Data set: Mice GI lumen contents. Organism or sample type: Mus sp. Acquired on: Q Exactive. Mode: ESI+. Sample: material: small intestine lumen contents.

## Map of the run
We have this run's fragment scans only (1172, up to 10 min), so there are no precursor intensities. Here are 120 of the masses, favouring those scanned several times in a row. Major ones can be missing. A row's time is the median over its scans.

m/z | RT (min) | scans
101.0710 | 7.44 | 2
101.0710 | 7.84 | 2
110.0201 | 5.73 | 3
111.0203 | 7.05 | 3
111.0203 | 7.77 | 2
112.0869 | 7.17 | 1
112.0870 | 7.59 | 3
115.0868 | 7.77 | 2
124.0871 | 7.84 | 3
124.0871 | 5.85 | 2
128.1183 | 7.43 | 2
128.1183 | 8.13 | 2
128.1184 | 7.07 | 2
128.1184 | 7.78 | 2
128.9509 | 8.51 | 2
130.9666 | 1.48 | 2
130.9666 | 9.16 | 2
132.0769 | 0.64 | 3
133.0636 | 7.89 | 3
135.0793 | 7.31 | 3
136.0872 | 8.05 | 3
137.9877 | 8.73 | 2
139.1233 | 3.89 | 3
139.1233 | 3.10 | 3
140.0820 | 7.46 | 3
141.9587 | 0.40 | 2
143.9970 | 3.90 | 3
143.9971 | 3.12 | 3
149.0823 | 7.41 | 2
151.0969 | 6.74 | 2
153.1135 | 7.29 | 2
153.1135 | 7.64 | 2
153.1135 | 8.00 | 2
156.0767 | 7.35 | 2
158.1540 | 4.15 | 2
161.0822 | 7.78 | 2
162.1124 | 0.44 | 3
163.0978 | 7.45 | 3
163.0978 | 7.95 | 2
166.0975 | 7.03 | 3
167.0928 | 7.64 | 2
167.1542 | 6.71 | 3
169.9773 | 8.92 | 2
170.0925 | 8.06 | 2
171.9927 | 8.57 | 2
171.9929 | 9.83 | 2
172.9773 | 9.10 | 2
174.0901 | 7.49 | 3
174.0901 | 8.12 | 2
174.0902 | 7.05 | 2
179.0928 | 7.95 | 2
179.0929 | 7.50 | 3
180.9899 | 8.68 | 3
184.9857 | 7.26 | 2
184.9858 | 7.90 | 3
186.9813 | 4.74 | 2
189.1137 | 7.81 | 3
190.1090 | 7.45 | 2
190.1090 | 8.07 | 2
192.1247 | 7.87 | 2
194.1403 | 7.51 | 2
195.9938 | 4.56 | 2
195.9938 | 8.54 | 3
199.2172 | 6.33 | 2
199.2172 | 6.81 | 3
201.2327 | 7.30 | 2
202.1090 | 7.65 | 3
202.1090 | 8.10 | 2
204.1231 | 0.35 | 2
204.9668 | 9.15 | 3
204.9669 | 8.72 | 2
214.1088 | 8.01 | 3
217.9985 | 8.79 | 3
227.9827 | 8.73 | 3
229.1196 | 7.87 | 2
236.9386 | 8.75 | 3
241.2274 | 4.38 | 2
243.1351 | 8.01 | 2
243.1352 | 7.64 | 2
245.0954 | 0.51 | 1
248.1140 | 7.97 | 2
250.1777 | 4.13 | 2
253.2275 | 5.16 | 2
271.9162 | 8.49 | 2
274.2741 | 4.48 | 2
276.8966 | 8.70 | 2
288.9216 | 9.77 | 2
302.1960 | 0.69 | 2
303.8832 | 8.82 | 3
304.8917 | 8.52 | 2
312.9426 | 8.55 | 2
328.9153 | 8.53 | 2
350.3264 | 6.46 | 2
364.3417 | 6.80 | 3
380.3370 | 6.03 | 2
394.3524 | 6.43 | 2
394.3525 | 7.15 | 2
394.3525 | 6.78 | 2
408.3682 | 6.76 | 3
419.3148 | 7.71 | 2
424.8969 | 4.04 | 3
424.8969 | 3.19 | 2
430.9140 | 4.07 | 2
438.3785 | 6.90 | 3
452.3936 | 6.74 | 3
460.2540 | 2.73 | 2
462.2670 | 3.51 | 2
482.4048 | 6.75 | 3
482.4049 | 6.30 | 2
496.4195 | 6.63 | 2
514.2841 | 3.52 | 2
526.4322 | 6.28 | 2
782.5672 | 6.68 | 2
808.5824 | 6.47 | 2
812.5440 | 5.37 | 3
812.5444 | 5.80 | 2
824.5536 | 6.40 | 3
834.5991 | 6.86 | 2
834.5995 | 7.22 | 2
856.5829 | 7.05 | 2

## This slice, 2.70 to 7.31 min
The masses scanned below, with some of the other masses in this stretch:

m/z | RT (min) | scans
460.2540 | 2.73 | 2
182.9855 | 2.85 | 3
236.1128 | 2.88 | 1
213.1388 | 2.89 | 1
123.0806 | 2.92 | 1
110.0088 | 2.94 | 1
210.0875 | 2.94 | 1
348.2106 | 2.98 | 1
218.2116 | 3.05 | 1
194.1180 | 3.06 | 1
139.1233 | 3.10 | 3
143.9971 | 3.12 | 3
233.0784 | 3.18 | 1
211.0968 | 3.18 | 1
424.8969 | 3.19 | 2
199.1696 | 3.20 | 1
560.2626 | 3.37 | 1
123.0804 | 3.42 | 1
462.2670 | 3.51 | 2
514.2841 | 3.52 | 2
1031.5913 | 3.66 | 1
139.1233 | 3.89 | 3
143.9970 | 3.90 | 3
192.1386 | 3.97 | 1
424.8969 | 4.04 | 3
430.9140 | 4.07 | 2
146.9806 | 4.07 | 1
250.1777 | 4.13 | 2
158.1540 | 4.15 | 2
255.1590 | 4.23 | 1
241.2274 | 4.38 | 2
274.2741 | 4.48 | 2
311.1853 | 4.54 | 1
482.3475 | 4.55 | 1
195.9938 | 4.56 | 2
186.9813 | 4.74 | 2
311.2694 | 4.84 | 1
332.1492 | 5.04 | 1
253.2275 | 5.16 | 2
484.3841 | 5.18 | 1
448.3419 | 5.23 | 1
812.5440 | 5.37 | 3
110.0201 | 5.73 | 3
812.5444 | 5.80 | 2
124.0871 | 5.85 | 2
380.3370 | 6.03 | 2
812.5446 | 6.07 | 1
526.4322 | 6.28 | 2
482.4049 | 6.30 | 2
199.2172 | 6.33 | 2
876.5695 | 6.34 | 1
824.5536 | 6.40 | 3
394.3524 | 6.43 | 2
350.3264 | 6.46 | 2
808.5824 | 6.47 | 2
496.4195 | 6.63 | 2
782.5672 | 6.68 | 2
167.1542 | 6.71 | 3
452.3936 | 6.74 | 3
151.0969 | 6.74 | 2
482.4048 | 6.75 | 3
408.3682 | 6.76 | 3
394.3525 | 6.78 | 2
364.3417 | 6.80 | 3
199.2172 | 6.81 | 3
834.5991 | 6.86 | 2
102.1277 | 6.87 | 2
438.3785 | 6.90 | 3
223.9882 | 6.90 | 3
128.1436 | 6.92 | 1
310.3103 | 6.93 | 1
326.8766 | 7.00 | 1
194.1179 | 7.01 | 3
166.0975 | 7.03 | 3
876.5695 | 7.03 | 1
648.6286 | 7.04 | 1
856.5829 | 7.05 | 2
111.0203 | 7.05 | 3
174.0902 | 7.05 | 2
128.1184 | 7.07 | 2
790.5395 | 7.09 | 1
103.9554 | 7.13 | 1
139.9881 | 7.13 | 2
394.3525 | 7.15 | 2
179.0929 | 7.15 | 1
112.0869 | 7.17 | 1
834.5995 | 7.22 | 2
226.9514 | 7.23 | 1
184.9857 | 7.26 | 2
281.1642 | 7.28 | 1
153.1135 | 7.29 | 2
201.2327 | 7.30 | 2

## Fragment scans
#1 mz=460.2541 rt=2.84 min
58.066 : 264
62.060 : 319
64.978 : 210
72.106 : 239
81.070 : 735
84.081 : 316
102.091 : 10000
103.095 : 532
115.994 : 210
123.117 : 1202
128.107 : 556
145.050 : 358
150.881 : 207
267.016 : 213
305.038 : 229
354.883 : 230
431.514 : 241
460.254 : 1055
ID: Small ions: 128.107 C7H14NO+, 123.117 C9H15+, 102.091 C5H12NO+, 81.070 C6H9+. Tentative formulas, best first: C22H38NO9+ 0.66.

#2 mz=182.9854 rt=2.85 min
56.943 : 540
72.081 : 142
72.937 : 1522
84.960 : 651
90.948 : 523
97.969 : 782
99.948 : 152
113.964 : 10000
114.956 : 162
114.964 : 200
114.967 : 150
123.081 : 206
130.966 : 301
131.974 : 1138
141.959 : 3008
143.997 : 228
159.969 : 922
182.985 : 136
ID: Likely inorganic or metal-containing ion. (p = 0.80)

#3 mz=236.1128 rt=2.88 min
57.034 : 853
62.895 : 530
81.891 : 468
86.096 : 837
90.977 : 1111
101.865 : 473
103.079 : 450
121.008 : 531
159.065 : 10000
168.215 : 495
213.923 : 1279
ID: [M+NH4]+ of C9H14O6, probably triacetin, CC(=O)OCC(COC(C)=O)OC(C)=O. (p = 0.86).
Candidates for C9H14O6 [M+NH4]+, with the chance of each: triacetin, CC(=O)OCC(COC(C)=O)OC(C)=O (0.86); something else (0.14)

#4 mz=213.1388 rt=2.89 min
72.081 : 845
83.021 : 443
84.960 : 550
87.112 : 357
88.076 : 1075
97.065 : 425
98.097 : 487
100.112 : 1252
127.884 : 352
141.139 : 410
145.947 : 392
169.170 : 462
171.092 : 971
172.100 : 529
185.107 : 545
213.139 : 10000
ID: Losses from the precursor: C2H4 to 185.107, C3H6 to 171.092. Ion formula probably C14H17N2+.

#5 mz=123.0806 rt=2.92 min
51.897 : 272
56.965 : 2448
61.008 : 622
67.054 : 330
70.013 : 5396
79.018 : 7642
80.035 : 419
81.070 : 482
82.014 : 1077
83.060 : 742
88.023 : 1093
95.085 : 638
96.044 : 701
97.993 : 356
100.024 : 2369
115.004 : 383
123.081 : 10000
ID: C8H11O+; most likely C8H10O as [M+H]+. No structure assigned.

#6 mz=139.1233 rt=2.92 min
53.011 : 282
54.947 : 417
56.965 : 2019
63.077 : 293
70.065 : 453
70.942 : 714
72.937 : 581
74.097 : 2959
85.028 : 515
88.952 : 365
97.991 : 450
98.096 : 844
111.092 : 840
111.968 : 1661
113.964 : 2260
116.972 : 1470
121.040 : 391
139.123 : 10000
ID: Losses from the precursor: C2H4 to 111.092. Ion formula probably C8H15N2+. This spectrum alone may not be enough to confirm it.

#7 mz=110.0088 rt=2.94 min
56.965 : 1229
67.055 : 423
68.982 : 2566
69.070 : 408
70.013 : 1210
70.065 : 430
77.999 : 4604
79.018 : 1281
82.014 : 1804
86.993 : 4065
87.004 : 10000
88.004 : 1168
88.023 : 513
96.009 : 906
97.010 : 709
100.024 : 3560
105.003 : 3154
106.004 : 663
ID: Probably not a sample metabolite as such: magnesium adduct ion, MgC3H4NO2+. (p = 0.96)

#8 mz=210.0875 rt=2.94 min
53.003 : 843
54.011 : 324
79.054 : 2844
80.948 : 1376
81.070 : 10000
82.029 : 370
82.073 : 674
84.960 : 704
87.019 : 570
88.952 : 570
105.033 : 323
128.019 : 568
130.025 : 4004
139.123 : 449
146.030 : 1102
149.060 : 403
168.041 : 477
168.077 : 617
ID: Small ions: 168.077 C7H10N3O2+, 81.070 C6H9+, 79.054 C6H7+. Tentative formulas, best first: C9H12N3O3+ 0.42.

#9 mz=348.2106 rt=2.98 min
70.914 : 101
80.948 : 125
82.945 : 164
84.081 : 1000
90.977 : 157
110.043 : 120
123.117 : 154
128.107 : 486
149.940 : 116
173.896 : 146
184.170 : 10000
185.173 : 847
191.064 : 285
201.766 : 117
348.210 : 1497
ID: Small ions: 84.081 C5H10N+. Tentative formulas, best first: C19H30N3OS+ 0.68. If right, neutral C19H29N3OS, [M+H]+.

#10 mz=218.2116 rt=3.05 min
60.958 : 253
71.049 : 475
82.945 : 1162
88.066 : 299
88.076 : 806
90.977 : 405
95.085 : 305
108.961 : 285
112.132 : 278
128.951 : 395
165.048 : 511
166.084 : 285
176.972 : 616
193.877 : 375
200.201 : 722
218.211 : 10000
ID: Losses from the precursor: H2O to 200.201. Ion formula probably C12H28NO2+.

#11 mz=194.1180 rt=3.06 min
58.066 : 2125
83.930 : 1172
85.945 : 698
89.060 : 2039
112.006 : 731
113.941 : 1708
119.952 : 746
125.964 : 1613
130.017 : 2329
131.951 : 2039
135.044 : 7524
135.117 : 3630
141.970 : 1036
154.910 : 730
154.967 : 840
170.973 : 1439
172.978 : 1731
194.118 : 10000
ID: Losses from the precursor: C3H9N to 135.044. Ion formula probably C11H16NO2+. (p = 0.62).
Candidates, with the chance of each: (3-carboxyphenyl)methyl-trimethylazanium, C[N+](C)(C)Cc1cccc(C(=O)O)c1 as [M]+ (0.34); (4-carboxyphenyl)methyl-trimethylazanium, C[N+](C)(C)Cc1ccc(C(=O)O)cc1 as [M]+ (0.12); 1,3-Benzodioxolylbutanamine, CCC(N)Cc1ccc2c(c1)OCO2 as [M+H]+ (0.05); something else (0.49)

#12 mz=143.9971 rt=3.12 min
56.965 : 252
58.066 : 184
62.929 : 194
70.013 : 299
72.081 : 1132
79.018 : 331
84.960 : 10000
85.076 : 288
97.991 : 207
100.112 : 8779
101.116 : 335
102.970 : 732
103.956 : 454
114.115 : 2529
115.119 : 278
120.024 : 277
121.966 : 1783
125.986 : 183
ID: Likely inorganic or metal-containing ion. This scan alone may not settle the call. (p = 0.78)

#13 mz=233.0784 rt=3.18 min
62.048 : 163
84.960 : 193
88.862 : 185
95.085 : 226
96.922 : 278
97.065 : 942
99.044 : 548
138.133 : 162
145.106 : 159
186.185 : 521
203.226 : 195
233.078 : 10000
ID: Ion formula probably C11H14NaO4+. This scan alone may not settle the call.

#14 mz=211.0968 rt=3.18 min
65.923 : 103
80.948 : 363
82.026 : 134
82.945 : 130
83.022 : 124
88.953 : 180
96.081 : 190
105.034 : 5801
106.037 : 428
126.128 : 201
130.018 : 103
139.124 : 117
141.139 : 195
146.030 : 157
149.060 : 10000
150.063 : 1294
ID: Tentatively 2-(2-Hydroxyethoxy)ethyl benzoate, O=C(OCCOCCO)c1ccccc1 (C11H14O4, [M+H]+). This scan alone may not settle the call. (p = 0.57).
Candidates for C11H14O4 [M+H]+, with the chance of each: 2-(2-Hydroxyethoxy)ethyl benzoate, O=C(OCCOCCO)c1ccccc1 (0.57); something else (0.43)

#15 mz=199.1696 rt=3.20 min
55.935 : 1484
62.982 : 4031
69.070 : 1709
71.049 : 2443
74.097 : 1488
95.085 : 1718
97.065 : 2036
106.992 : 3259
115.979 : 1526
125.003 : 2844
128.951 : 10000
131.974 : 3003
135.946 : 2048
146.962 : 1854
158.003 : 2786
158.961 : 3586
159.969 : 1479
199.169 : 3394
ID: C12H23O2+; most likely C12H22O2 as [M+H]+. No structure assigned. Some main peaks are unassigned, so the spectrum may be mixed.

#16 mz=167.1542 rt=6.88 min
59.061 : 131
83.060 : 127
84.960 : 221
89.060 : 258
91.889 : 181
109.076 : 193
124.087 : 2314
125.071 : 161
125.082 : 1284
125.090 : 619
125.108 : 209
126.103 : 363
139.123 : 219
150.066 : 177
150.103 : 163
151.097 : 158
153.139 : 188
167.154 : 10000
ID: Ion formula probably C10H19N2+. This spectrum alone may not be enough to confirm it.

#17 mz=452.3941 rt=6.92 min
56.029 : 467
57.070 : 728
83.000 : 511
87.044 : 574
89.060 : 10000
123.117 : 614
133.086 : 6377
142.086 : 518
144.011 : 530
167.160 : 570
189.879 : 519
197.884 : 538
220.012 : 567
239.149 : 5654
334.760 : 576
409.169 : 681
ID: Likely CCCCCCCCCCCCCCOCCOCCOCCOCCOCCO or a close isomer (C24H50O6, [M+NH4]+). (p = 0.72)

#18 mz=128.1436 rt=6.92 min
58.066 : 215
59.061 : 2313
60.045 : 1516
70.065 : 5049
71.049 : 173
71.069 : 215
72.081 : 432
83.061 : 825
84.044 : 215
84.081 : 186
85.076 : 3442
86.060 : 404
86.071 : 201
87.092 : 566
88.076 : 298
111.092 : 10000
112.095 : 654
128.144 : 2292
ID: C8H18N+; most likely C8H17N as [M+H]+. No structure assigned. Some main peaks are unassigned, so the spectrum may be mixed.

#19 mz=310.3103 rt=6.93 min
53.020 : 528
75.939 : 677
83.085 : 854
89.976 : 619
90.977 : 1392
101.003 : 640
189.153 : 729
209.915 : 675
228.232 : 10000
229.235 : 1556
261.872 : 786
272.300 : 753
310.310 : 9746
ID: C20H40NO+; most likely C20H39NO as [M+H]+. No structure assigned. (p = 0.85).
Candidates for C20H39NO [M+H]+, with the chance of each: N-cyclohexyltetradecanamide, CCCCCCCCCCCCCC(=O)NC1CCCCC1 (0.30); something else (0.70)

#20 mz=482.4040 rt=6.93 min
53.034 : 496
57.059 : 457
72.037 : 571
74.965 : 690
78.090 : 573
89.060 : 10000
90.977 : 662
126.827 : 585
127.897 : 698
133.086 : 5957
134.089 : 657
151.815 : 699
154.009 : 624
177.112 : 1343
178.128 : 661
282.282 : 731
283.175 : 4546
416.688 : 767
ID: C25H56NO7+; most likely C25H52O7 as [M+NH4]+. No structure assigned. This scan alone may not settle the call. (p = 0.83).
Candidates for C25H52O7 [M+NH4]+, with the chance of each: CCCCCCCCCCCCCOCCOCCOCCOCCOCCOCCO (0.22); CCCCCCCCCCCC(C)OCCOCCOCCOCCOCCOCCO (in silico) (0.06); something else (0.72)

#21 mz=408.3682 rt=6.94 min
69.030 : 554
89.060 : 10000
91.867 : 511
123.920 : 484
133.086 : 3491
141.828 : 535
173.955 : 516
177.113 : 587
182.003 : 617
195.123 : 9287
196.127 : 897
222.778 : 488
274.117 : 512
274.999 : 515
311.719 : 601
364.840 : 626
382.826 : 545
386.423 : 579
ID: [M+NH4]+ of C22H46O5; a weak lead is 2-[2-[2-(2-tetradecoxyethoxy)ethoxy]ethoxy]ethanol, CCCCCCCCCCCCCCOCCOCCOCCOCCO or something close to it. This scan alone may not settle the call. (p = 0.59)

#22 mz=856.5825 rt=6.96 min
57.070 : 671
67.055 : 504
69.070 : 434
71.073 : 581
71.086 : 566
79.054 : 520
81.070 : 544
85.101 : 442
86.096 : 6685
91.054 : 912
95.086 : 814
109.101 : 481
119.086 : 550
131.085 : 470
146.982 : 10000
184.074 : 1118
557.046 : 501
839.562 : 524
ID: Probably PC 40:6, C48H84NO8P, as [M+Na]+. (p = 0.89)

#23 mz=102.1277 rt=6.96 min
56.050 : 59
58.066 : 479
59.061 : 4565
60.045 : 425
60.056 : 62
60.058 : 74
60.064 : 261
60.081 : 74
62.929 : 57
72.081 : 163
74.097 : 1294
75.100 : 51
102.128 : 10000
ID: Losses from the precursor: C2H4 to 74.097. Ion formula C6H16N+; adduct and structure open.

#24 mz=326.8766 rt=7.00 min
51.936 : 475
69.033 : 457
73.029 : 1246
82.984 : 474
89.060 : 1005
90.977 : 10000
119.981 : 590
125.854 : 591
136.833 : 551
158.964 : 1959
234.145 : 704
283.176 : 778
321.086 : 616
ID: Likely inorganic or metal-containing ion. (p = 0.80)

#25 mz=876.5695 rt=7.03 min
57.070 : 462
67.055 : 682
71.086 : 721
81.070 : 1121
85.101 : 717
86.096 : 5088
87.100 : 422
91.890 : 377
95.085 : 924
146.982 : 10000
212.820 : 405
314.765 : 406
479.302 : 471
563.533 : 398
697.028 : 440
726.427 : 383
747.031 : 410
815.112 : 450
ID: Ion formula probably C47H84NNaO10P+. This ion alone may not settle the call. (p = 0.53)

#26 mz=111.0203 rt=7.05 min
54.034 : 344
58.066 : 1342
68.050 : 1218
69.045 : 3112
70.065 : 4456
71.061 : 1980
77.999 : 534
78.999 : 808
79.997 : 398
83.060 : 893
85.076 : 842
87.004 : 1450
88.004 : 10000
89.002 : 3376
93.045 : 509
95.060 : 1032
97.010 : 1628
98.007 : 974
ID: Unknown.

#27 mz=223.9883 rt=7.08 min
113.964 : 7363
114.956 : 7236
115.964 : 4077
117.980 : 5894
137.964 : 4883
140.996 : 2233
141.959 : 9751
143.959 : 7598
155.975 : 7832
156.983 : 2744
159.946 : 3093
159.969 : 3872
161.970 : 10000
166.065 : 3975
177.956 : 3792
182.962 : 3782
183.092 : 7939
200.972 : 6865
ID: Likely inorganic or metal-containing ion. (p = 0.80)

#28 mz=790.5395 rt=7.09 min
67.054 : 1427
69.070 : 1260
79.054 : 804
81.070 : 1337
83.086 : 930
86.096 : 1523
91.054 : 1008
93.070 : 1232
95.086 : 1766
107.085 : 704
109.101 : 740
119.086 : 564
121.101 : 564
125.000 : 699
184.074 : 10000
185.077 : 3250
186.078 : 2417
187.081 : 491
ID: Ion formula probably C45H77NO8P+. (p = 0.86)

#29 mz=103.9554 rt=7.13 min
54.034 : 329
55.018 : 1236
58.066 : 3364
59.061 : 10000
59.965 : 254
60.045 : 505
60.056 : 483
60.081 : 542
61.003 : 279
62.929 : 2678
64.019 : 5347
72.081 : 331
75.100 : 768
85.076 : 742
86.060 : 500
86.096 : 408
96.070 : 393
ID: Unassigned.

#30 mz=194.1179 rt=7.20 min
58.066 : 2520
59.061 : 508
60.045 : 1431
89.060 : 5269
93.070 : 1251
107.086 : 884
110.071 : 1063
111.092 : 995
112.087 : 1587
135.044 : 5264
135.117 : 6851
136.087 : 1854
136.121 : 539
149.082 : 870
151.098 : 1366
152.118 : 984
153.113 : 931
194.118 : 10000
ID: Losses from the precursor: C3H9N to 135.044. Ion formula probably C11H16NO2+. This scan alone may not settle the call. (p = 0.78).
Candidates, with the chance of each: (3-carboxyphenyl)methyl-trimethylazanium, C[N+](C)(C)Cc1cccc(C(=O)O)c1 as [M]+ (0.24); (4-carboxyphenyl)methyl-trimethylazanium, C[N+](C)(C)Cc1ccc(C(=O)O)cc1 as [M]+ (0.13); 1,3-Benzodioxolylbutanamine, CCC(N)Cc1ccc2c(c1)OCO2 as [M+H]+ (0.05); something else (0.58)

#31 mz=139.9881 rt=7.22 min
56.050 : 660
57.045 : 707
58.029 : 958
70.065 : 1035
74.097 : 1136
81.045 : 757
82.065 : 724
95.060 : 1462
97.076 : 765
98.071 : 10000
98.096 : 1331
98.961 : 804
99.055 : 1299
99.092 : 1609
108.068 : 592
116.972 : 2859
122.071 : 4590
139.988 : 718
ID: No annotation.

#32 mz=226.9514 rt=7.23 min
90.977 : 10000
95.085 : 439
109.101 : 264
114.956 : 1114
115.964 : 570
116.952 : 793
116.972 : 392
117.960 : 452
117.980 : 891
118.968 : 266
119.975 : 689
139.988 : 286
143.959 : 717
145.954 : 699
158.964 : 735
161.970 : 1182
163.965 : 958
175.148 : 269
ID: Likely salt cluster ion. (p = 0.80)

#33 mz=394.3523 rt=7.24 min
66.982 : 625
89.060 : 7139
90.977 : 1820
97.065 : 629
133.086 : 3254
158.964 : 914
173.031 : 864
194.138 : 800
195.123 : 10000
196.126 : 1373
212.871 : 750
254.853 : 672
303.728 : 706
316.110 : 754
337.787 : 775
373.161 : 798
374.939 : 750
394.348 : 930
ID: C21H48NO5+; most likely C21H44O5 as [M+NH4]+. No structure assigned. (p = 0.91). Likely class: Organooxygen compounds. This scan alone may not settle the call.
Candidates for C21H44O5 [M+NH4]+, with the chance of each: 2-[2-[2-(2-tridecoxyethoxy)ethoxy]ethoxy]ethanol, CCCCCCCCCCCCCOCCOCCOCCOCCO (0.12); 2-[2-[2-(2-tridecan-7-yloxyethoxy)ethoxy]ethoxy]ethanol, CCCCCCC(CCCCCC)OCCOCCOCCOCCO (0.06); CCCCCCCCCCCC(C)OCCOCCOCCOCCO (in silico) (0.04); something else (0.78)

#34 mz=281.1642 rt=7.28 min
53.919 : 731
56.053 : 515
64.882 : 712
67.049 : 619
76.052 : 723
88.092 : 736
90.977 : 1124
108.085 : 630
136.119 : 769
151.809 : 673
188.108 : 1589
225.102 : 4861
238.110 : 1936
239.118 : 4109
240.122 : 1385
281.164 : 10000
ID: Losses from the precursor: C3H6 to 239.118, C4H8 to 225.102. Ion formula probably C18H21N2O+. This scan alone may not settle the call. (p = 0.82)

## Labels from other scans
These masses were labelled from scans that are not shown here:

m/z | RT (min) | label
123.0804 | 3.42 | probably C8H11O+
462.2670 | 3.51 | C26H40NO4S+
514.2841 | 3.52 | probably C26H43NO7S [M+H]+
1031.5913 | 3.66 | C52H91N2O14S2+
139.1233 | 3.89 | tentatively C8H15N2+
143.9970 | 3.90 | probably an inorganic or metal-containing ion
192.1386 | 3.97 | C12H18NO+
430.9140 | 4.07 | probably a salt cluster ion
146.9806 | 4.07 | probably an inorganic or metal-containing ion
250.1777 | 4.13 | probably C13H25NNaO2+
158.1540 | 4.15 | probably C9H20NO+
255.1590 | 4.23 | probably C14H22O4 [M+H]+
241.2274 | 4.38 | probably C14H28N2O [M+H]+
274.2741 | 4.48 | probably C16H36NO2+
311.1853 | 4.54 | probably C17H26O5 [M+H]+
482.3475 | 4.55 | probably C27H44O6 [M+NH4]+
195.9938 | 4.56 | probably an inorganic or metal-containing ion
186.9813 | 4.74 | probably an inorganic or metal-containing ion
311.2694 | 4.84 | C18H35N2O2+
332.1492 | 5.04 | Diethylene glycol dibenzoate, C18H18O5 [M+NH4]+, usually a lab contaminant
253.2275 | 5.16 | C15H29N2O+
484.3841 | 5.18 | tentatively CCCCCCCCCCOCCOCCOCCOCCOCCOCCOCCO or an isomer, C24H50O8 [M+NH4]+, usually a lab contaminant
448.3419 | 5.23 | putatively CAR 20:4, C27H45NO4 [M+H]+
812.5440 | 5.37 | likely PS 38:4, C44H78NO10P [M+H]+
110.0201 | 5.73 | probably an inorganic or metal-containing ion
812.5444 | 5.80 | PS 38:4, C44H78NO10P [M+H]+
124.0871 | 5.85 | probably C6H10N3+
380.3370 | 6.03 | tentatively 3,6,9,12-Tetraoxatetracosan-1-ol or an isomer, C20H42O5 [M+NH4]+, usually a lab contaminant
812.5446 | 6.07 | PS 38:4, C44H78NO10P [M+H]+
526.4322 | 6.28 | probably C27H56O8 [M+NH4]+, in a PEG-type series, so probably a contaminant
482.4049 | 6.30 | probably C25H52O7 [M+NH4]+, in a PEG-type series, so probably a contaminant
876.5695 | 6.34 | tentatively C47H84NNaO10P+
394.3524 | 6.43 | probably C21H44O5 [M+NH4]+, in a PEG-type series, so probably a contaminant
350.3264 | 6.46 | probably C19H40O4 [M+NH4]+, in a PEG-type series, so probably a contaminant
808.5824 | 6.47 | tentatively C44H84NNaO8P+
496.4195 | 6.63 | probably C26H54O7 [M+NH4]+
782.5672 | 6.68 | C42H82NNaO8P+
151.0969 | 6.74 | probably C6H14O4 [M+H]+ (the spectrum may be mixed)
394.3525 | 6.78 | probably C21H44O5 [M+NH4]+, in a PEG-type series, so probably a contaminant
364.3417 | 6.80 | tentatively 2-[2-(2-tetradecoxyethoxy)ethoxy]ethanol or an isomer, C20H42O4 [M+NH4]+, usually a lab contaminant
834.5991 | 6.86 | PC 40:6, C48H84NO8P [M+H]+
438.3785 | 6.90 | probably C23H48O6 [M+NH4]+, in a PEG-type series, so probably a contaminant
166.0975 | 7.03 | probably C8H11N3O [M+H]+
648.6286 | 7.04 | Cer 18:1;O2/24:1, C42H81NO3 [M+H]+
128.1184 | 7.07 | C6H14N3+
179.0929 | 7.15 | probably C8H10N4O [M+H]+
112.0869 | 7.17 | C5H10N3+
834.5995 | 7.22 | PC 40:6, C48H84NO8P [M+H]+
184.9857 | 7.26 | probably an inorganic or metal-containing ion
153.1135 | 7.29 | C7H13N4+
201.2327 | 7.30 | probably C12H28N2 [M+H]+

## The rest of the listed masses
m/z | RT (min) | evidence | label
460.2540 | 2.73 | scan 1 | unlabelled
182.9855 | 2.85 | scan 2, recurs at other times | probably an inorganic or metal-containing ion (perhaps background, or a peak's tail)
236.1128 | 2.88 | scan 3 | likely triacetin, C9H14O6 [M+NH4]+
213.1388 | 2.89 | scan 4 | tentatively C14H17N2+
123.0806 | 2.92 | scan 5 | probably C8H10O [M+H]+
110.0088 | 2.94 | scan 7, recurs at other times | probably a magnesium adduct ion (perhaps background, or a peak's tail)
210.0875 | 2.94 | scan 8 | unlabelled
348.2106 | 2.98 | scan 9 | unlabelled
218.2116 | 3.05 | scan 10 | tentatively C12H28NO2+
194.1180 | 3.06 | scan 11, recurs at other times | tentatively C11H16NO2+ (perhaps background, or a peak's tail)
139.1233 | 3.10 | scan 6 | tentatively C8H15N2+
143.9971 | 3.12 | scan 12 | probably an inorganic or metal-containing ion
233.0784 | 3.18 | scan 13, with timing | probably [M+Na]+ of the molecule that gives 211.0968 (tentatively 2-(2-Hydroxyethoxy)ethyl benzoate), usually a lab contaminant
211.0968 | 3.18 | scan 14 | tentatively 2-(2-Hydroxyethoxy)ethyl benzoate, C11H14O4 [M+H]+, usually a lab contaminant
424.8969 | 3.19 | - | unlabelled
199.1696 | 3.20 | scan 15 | probably C12H22O2 [M+H]+ (the spectrum may be mixed)
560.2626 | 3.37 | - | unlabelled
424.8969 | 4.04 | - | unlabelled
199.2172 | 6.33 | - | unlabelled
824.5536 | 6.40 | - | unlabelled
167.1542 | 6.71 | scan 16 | tentatively C10H19N2+
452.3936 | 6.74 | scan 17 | likely CCCCCCCCCCCCCCOCCOCCOCCOCCOCCO or an isomer, C24H50O6 [M+NH4]+, usually a lab contaminant
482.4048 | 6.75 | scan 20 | probably C25H52O7 [M+NH4]+, in a PEG-type series, so probably a contaminant
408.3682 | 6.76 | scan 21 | tentatively 2-[2-[2-(2-tetradecoxyethoxy)ethoxy]ethoxy]ethanol or an isomer, C22H46O5 [M+NH4]+, usually a lab contaminant
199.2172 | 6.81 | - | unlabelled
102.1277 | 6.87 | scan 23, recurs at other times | probably C6H16N+ (perhaps background, or a peak's tail)
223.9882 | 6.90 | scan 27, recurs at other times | probably an inorganic or metal-containing ion (perhaps background, or a peak's tail)
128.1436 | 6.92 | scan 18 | probably C8H17N [M+H]+ (the spectrum may be mixed)
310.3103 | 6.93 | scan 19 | probably C20H39NO [M+H]+
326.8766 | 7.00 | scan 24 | probably an inorganic or metal-containing ion
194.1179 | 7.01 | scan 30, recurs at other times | tentatively C11H16NO2+ (perhaps background, or a peak's tail)
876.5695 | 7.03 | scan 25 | tentatively C47H84NNaO10P+
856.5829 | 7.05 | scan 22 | likely PC 40:6, C48H84NO8P [M+Na]+
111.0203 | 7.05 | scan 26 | unlabelled
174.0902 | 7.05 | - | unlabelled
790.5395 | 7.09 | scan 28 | tentatively C45H77NO8P+
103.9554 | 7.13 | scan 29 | unlabelled
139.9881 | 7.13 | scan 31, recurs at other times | unlabelled (perhaps background, or a peak's tail)
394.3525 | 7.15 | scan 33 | probably C21H44O5 [M+NH4]+, in a PEG-type series, so probably a contaminant
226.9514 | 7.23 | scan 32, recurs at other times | probably a salt cluster ion (perhaps background, or a peak's tail)
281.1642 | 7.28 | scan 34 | tentatively C18H21N2O+

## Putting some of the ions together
- At 3.18 min, 2 masses probably come from one molecule, tentatively 2-(2-Hydroxyethoxy)ethyl benzoate (C11H14O4), usually a lab contaminant: 211.0968 [M+H]+ and 233.0784 [M+Na]+.